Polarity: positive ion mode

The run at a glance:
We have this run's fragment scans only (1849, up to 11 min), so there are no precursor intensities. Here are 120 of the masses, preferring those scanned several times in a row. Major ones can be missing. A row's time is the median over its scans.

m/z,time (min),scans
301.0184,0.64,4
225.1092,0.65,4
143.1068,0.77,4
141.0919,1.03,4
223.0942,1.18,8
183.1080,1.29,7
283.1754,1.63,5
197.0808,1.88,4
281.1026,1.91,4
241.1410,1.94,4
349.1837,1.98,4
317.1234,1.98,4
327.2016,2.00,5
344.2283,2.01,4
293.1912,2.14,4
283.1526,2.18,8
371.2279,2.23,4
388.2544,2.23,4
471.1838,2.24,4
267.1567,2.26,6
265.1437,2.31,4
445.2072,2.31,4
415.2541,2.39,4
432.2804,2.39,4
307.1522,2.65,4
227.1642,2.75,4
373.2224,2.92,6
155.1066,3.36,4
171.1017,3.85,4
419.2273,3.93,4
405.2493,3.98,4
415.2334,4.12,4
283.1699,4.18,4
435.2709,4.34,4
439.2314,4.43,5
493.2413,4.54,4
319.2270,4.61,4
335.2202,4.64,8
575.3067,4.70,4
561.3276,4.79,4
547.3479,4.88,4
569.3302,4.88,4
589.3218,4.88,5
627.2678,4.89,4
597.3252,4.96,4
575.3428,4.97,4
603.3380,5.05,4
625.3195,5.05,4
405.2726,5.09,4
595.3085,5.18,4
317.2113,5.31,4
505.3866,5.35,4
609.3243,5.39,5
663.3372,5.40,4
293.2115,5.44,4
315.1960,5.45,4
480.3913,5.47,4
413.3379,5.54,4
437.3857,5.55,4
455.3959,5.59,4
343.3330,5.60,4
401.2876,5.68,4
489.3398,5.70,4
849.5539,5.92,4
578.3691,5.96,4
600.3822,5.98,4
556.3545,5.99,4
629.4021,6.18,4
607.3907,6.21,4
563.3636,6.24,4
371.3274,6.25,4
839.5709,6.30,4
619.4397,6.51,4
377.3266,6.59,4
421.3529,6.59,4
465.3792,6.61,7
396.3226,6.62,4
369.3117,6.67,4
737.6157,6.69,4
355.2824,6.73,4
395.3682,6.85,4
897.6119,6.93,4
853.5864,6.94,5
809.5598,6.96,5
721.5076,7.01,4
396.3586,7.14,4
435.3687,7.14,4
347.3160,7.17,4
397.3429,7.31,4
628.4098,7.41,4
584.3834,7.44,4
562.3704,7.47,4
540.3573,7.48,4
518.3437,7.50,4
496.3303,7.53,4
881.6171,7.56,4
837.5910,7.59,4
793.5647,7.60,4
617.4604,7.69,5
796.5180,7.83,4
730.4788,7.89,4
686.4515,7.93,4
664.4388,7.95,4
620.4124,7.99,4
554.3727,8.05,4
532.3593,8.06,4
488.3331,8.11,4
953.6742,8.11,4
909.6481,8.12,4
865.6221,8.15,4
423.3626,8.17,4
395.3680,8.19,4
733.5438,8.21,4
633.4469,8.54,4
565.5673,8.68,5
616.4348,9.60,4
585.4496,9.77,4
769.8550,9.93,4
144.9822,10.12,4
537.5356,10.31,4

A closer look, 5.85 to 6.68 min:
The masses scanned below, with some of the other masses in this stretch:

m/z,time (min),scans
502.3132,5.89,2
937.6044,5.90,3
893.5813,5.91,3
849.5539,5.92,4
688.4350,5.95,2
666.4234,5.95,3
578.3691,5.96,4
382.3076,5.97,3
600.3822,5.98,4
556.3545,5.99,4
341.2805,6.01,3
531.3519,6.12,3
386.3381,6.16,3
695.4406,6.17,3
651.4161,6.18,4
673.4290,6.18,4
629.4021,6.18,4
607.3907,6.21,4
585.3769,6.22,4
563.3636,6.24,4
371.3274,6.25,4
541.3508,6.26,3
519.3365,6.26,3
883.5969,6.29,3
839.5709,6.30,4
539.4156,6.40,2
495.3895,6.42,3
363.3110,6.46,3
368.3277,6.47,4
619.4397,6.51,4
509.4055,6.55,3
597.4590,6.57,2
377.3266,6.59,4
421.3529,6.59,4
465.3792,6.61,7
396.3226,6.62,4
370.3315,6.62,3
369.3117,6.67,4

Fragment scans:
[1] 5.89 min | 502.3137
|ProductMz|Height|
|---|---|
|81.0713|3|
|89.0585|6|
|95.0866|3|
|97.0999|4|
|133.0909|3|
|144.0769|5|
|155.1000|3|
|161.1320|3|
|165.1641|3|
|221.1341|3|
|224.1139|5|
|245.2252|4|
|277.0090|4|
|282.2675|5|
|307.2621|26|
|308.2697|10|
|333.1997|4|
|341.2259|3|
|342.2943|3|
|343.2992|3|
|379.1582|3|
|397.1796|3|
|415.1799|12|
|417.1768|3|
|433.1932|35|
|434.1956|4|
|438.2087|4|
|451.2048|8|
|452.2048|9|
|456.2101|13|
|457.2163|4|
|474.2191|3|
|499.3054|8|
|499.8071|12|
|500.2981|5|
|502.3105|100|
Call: Ion formula probably C27H45NNaO6+. This scan alone may not settle the call.

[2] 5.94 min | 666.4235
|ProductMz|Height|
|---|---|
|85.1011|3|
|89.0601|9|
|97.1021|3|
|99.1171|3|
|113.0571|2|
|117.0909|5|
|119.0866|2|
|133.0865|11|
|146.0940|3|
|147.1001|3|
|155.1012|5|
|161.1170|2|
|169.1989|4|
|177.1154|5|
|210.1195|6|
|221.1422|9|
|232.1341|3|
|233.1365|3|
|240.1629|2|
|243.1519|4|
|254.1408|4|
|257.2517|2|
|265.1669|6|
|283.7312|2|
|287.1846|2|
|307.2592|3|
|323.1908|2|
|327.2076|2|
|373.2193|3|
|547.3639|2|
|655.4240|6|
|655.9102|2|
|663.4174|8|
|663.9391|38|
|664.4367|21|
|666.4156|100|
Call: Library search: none. No formula scored well. By mass alone: 161.1170 C8H17O3+, 117.0909 C6H13O2+, 99.1171 C7H15+, 89.0601 C4H9O2+, 85.1011 C6H13+.

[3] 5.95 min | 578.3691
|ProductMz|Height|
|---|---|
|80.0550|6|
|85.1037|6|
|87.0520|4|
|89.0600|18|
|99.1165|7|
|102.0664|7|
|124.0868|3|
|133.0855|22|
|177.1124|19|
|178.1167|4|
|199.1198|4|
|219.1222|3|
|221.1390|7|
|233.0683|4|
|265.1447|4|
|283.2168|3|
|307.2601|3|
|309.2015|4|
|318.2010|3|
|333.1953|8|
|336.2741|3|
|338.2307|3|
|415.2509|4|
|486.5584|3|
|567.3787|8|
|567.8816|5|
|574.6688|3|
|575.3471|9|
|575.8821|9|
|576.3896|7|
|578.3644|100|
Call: Ion formula probably C32H52NO8+. This ion alone may not settle the call.
Peak assignments:
99.1165 = C7H15+
219.1222 = C10H19O5+
233.0683 = C12H11NO4+•
265.1447 = C18H19NO+•
336.2741 = C17H38NO5+
338.2307 = C19H32NO4+
578.3644 = C32H52NO8+ (precursor)

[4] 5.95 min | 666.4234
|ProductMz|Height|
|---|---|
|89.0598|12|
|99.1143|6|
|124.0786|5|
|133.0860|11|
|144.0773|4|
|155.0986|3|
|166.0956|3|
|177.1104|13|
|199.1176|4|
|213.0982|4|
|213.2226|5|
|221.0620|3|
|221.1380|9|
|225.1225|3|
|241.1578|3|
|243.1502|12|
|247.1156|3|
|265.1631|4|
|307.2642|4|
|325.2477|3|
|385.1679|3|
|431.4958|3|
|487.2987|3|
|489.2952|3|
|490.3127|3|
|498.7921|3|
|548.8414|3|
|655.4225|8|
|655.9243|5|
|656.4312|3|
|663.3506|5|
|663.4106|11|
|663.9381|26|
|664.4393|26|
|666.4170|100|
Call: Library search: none. No formula scored well. By mass alone: 133.0860 C6H13O3+, 89.0598 C4H9O2+.

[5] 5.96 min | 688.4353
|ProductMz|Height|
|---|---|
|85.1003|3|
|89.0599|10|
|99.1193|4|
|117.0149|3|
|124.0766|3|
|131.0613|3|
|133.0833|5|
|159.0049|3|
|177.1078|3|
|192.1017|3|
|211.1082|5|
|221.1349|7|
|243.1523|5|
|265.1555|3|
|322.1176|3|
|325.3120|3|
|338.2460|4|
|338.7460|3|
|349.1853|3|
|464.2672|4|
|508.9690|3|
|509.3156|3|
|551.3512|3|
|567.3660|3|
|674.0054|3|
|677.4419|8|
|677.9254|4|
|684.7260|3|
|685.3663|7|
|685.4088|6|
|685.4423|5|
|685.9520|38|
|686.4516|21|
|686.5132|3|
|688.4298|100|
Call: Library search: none. No formula scored well. By mass alone: 89.0599 C4H9O2+, 85.1003 C6H13+.

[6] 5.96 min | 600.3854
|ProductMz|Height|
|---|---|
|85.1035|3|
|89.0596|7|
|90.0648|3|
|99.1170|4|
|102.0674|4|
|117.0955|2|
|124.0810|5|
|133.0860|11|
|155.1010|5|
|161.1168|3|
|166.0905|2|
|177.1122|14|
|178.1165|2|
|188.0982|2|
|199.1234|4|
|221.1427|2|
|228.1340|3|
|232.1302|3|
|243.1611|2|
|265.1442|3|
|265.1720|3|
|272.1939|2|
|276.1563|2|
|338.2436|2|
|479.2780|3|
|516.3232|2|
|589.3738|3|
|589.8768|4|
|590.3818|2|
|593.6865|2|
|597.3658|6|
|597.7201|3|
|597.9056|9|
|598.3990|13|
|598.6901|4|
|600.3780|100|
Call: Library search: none. No formula scored well. By mass alone: 161.1168 C8H17O3+, 133.0860 C6H13O3+, 99.1170 C7H15+, 89.0596 C4H9O2+.

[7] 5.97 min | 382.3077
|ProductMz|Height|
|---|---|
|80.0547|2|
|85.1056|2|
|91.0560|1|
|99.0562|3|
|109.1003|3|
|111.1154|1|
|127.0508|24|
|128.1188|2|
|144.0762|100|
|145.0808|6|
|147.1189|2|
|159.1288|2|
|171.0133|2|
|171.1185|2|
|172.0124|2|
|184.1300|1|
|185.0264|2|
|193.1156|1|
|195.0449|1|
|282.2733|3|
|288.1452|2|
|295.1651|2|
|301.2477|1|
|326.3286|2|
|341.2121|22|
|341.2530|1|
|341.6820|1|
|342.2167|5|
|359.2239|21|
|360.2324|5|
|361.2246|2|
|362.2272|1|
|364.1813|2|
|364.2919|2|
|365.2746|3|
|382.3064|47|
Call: Ion formula probably C21H40N3O3+. This scan alone may not settle the call.
Peak assignments:
127.0508 = C5H7N2O2+
144.0762 = C5H10N3O2+
382.3064 = C21H40N3O3+ (precursor)

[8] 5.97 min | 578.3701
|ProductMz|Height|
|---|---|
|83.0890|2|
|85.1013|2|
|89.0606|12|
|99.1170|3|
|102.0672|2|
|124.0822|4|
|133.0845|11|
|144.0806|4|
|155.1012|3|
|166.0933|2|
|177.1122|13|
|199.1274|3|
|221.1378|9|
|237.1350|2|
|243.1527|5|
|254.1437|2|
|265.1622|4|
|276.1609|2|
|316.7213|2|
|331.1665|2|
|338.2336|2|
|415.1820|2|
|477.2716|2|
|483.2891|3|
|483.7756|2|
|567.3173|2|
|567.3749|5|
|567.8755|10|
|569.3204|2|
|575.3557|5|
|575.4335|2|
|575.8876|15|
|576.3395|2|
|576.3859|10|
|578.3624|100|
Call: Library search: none. No formula scored well. By mass alone: 144.0806 C10H10N+, 99.1170 C7H15+, 85.1013 C6H13+.

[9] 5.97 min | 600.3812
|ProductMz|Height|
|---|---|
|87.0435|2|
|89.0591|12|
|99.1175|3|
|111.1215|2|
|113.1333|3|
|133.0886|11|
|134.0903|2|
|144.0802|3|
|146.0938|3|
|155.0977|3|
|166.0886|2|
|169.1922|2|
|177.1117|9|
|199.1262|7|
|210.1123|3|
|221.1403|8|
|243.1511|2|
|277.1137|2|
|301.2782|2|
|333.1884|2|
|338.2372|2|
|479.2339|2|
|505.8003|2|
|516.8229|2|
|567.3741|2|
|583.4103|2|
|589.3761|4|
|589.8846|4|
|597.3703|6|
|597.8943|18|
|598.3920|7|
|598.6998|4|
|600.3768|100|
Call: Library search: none. No formula scored well. By mass alone: 144.0802 C10H10N+, 89.0591 C4H9O2+, 87.0435 C4H7O2+.

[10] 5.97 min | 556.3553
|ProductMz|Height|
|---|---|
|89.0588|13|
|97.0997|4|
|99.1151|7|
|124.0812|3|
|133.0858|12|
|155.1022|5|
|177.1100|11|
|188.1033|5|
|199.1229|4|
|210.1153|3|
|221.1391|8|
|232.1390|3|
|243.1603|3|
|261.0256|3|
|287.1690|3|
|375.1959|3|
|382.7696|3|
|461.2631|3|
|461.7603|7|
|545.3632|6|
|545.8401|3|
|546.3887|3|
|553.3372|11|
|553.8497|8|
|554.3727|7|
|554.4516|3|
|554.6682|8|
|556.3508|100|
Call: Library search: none. No formula scored well. By mass alone: 133.0858 C6H13O3+, 89.0588 C4H9O2+.

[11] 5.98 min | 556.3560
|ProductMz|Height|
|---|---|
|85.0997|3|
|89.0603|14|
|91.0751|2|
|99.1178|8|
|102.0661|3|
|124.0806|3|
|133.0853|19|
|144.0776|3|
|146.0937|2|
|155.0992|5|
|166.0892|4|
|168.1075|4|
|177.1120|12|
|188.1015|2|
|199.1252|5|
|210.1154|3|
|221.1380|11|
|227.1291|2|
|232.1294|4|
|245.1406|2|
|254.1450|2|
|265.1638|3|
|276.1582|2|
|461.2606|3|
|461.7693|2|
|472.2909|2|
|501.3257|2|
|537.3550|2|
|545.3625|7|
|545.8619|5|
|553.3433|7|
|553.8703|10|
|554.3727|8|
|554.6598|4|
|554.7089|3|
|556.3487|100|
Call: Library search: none. No formula scored well. By mass alone: 102.0661 C3H8N3O+, 91.0751 C4H11O2+.

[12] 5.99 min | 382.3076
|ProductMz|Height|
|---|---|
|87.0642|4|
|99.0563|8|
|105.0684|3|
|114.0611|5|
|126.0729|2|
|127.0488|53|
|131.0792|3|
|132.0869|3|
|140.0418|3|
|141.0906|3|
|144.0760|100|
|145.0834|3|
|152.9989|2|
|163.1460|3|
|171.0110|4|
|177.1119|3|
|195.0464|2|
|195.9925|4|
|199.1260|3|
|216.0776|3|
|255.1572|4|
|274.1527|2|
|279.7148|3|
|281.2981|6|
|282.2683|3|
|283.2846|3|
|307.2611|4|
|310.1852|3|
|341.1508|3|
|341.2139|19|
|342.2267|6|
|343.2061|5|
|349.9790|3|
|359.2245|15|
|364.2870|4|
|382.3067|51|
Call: Ion formula probably C21H40N3O3+. This scan alone may not settle the call.
Peak assignments:
144.0760 = C5H10N3O2+
382.3067 = C21H40N3O3+ (precursor)

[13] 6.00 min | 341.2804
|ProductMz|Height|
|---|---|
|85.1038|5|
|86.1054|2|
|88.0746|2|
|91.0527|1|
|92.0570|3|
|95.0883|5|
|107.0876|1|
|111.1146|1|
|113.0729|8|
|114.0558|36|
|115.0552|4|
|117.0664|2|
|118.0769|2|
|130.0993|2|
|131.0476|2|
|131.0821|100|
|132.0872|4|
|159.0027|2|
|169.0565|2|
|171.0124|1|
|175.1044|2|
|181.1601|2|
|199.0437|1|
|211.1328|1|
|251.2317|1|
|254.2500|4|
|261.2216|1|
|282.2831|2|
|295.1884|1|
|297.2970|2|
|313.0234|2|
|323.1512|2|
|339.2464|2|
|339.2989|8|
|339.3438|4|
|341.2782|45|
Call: Likely formula C19H36N2O3 ([M+H]+, ion C19H37N2O3+). This scan alone may not settle the call.
Peak assignments:
131.0821 = C5H11N2O2+
341.2782 = C19H37N2O3+ (precursor)

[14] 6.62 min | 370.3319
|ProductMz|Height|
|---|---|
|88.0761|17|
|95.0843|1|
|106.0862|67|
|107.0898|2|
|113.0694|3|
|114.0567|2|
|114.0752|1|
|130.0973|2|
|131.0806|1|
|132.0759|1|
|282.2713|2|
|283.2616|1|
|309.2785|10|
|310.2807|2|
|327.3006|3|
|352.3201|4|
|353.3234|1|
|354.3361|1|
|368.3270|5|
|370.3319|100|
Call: A weak lead: FA 18:1 amide of diethanolamine, C22H43NO3, [M+H]+.
Peak assignments:
88.0761 = C4H10NO+
106.0862 = C4H12NO2+
309.2785 = C20H37O2+ (C2H7NO lost)
352.3201 = C22H42NO2+ (H2O lost)

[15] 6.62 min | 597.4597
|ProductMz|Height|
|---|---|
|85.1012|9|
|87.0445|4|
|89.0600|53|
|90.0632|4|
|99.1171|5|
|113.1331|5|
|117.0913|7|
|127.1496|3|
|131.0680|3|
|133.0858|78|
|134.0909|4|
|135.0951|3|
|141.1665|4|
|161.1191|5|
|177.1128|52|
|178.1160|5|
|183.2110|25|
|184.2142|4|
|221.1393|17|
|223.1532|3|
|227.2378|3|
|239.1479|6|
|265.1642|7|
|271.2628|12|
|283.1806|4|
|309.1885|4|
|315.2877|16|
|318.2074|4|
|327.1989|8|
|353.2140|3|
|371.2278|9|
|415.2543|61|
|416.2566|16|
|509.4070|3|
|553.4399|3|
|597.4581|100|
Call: Likely formula C31H64O10 ([M+H]+, ion C31H65O10+). Class: Organooxygen compounds.
Candidates for C31H64O10 [M+H]+, with the chance of each:
CCCCCCCCCCCCCOCCOCCOCCOCCOCCOCCOCCOCCOCCO 35%
CCCCCCCCCCC(C)COCCOCCOCCOCCOCCOCCOCCOCCOCCO 4%
CC(C)CCCCCCCCCCOCCOCCOCCOCCOCCOCCOCCOCCOCCO 4%
CCCCCCCC(CCCCC)OCCOCCOCCOCCOCCOCCOCCOCCOCCO 3%
not listed 54%
Peak assignments:
85.1012 = C6H13+
87.0445 = C4H7O2+
89.0600 = C4H9O2+
99.1171 = C7H15+
113.1331 = C8H17+
117.0913 = C6H13O2+
133.0858 = C6H13O3+
177.1128 = C8H17O4+
183.2110 = C13H27+
239.1479 = C10H23O6+
265.1642 = C12H25O6+
271.2628 = C17H35O2+
315.2877 = C19H39O3+
371.2278 = C16H35O9+
415.2543 = C18H39O10+
597.4581 = C31H65O10+ (precursor)

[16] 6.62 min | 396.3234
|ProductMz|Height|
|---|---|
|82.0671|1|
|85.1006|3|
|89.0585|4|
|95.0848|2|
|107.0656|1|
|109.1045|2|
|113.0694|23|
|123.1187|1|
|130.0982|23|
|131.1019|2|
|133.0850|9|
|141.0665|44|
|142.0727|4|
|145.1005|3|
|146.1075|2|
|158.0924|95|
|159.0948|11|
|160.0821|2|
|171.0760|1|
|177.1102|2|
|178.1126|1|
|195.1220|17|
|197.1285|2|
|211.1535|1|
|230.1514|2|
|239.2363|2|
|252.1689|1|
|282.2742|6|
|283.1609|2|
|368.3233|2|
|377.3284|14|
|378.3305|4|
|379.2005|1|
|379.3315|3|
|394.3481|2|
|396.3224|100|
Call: Ion formula probably C22H42N3O3+. This scan alone may not settle the call.
Peak assignments:
130.0982 = C5H12N3O+
141.0665 = C6H9N2O2+
158.0924 = C6H12N3O2+
396.3224 = C22H42N3O3+ (precursor)

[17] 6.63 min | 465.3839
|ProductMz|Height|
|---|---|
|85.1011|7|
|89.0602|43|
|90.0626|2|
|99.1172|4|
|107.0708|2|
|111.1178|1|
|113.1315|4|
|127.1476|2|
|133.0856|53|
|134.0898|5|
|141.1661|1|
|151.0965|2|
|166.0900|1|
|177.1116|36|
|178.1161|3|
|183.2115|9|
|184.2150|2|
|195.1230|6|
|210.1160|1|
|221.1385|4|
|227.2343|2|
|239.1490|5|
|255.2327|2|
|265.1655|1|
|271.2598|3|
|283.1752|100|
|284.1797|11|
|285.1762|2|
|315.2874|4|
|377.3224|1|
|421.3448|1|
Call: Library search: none. No formula scored well. By mass alone: 133.0856 C6H13O3+, 89.0602 C4H9O2+, 85.1011 C6H13+.

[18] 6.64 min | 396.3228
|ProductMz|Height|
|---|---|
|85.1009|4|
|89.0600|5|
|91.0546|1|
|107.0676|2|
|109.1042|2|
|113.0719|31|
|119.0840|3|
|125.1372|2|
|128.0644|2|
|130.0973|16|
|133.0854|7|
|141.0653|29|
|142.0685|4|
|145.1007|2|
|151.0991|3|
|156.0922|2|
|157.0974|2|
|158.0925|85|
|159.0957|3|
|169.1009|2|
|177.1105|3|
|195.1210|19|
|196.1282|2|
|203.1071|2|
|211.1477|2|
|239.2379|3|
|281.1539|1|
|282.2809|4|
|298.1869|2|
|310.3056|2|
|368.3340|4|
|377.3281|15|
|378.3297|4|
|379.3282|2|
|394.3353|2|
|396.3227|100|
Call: Ion formula probably C22H42N3O3+. This scan alone may not settle the call.
Peak assignments:
85.1009 = C6H13+
130.0973 = C5H12N3O+
141.0653 = C6H9N2O2+
158.0925 = C6H12N3O2+
396.3227 = C22H42N3O3+ (precursor)

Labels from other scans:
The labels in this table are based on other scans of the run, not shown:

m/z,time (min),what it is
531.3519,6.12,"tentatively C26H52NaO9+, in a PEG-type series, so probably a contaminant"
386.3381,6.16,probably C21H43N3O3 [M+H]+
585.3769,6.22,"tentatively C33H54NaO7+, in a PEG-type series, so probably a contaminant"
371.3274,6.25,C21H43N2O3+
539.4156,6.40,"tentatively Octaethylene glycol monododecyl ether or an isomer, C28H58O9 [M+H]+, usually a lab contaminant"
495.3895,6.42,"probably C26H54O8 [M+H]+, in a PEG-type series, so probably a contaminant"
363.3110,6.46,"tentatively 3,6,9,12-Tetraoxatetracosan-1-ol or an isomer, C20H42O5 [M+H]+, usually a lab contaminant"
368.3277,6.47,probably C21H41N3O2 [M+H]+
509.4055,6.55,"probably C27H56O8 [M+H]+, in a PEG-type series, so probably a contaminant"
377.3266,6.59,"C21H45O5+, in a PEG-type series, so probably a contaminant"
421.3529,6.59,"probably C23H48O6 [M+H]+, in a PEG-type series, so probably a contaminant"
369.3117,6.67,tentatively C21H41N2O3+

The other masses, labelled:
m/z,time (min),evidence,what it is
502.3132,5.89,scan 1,tentatively C27H45NNaO6+
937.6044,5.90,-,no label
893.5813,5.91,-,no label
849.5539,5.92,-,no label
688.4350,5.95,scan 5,no label
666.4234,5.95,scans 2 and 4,no label
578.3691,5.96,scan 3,"tentatively C32H52NO8+, in a PEG-type series, so probably a contaminant"
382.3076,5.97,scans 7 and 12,tentatively C21H40N3O3+
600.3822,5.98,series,"likely an ethoxylated polymer, one of a series 44.026 Da apart in neutral mass"
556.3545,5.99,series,"likely an ethoxylated polymer, one of a series 44.026 Da apart in neutral mass"
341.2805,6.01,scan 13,probably C19H36N2O3 [M+H]+
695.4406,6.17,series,"likely an ethoxylated polymer, one of a series 44.026 Da apart in neutral mass"
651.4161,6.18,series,"likely an ethoxylated polymer, one of a series 44.026 Da apart in neutral mass"
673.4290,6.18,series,"likely an ethoxylated polymer, one of a series 44.026 Da apart in neutral mass"
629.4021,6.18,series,"likely an ethoxylated polymer, one of a series 44.026 Da apart in neutral mass"
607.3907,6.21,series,"likely an ethoxylated polymer, one of a series 44.026 Da apart in neutral mass"
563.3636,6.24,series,"likely an ethoxylated polymer, one of a series 44.026 Da apart in neutral mass"
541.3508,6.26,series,"likely an ethoxylated polymer, one of a series 44.026 Da apart in neutral mass"
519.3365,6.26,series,"likely an ethoxylated polymer, one of a series 44.026 Da apart in neutral mass"
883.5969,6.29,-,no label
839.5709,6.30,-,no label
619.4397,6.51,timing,"probably [M+Na]+ of the molecule that gives 597.4590 (C31H64O10), in a PEG-type series, so probably a contaminant"
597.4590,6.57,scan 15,"probably C31H64O10 [M+H]+, in a PEG-type series, so probably a contaminant"
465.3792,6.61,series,"likely an ethoxylated polymer, one of a series 44.026 Da apart in neutral mass"
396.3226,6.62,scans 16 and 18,tentatively C22H42N3O3+
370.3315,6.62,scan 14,"tentatively FA 18:1 amide of diethanolamine, C22H43NO3 [M+H]+, usually a lab contaminant"

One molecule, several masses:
- At 6.57 min, 2 masses probably come from one molecule, C31H64O10, in a PEG-type series, so probably a contaminant: 597.4590 [M+H]+ and 619.4397 [M+Na]+.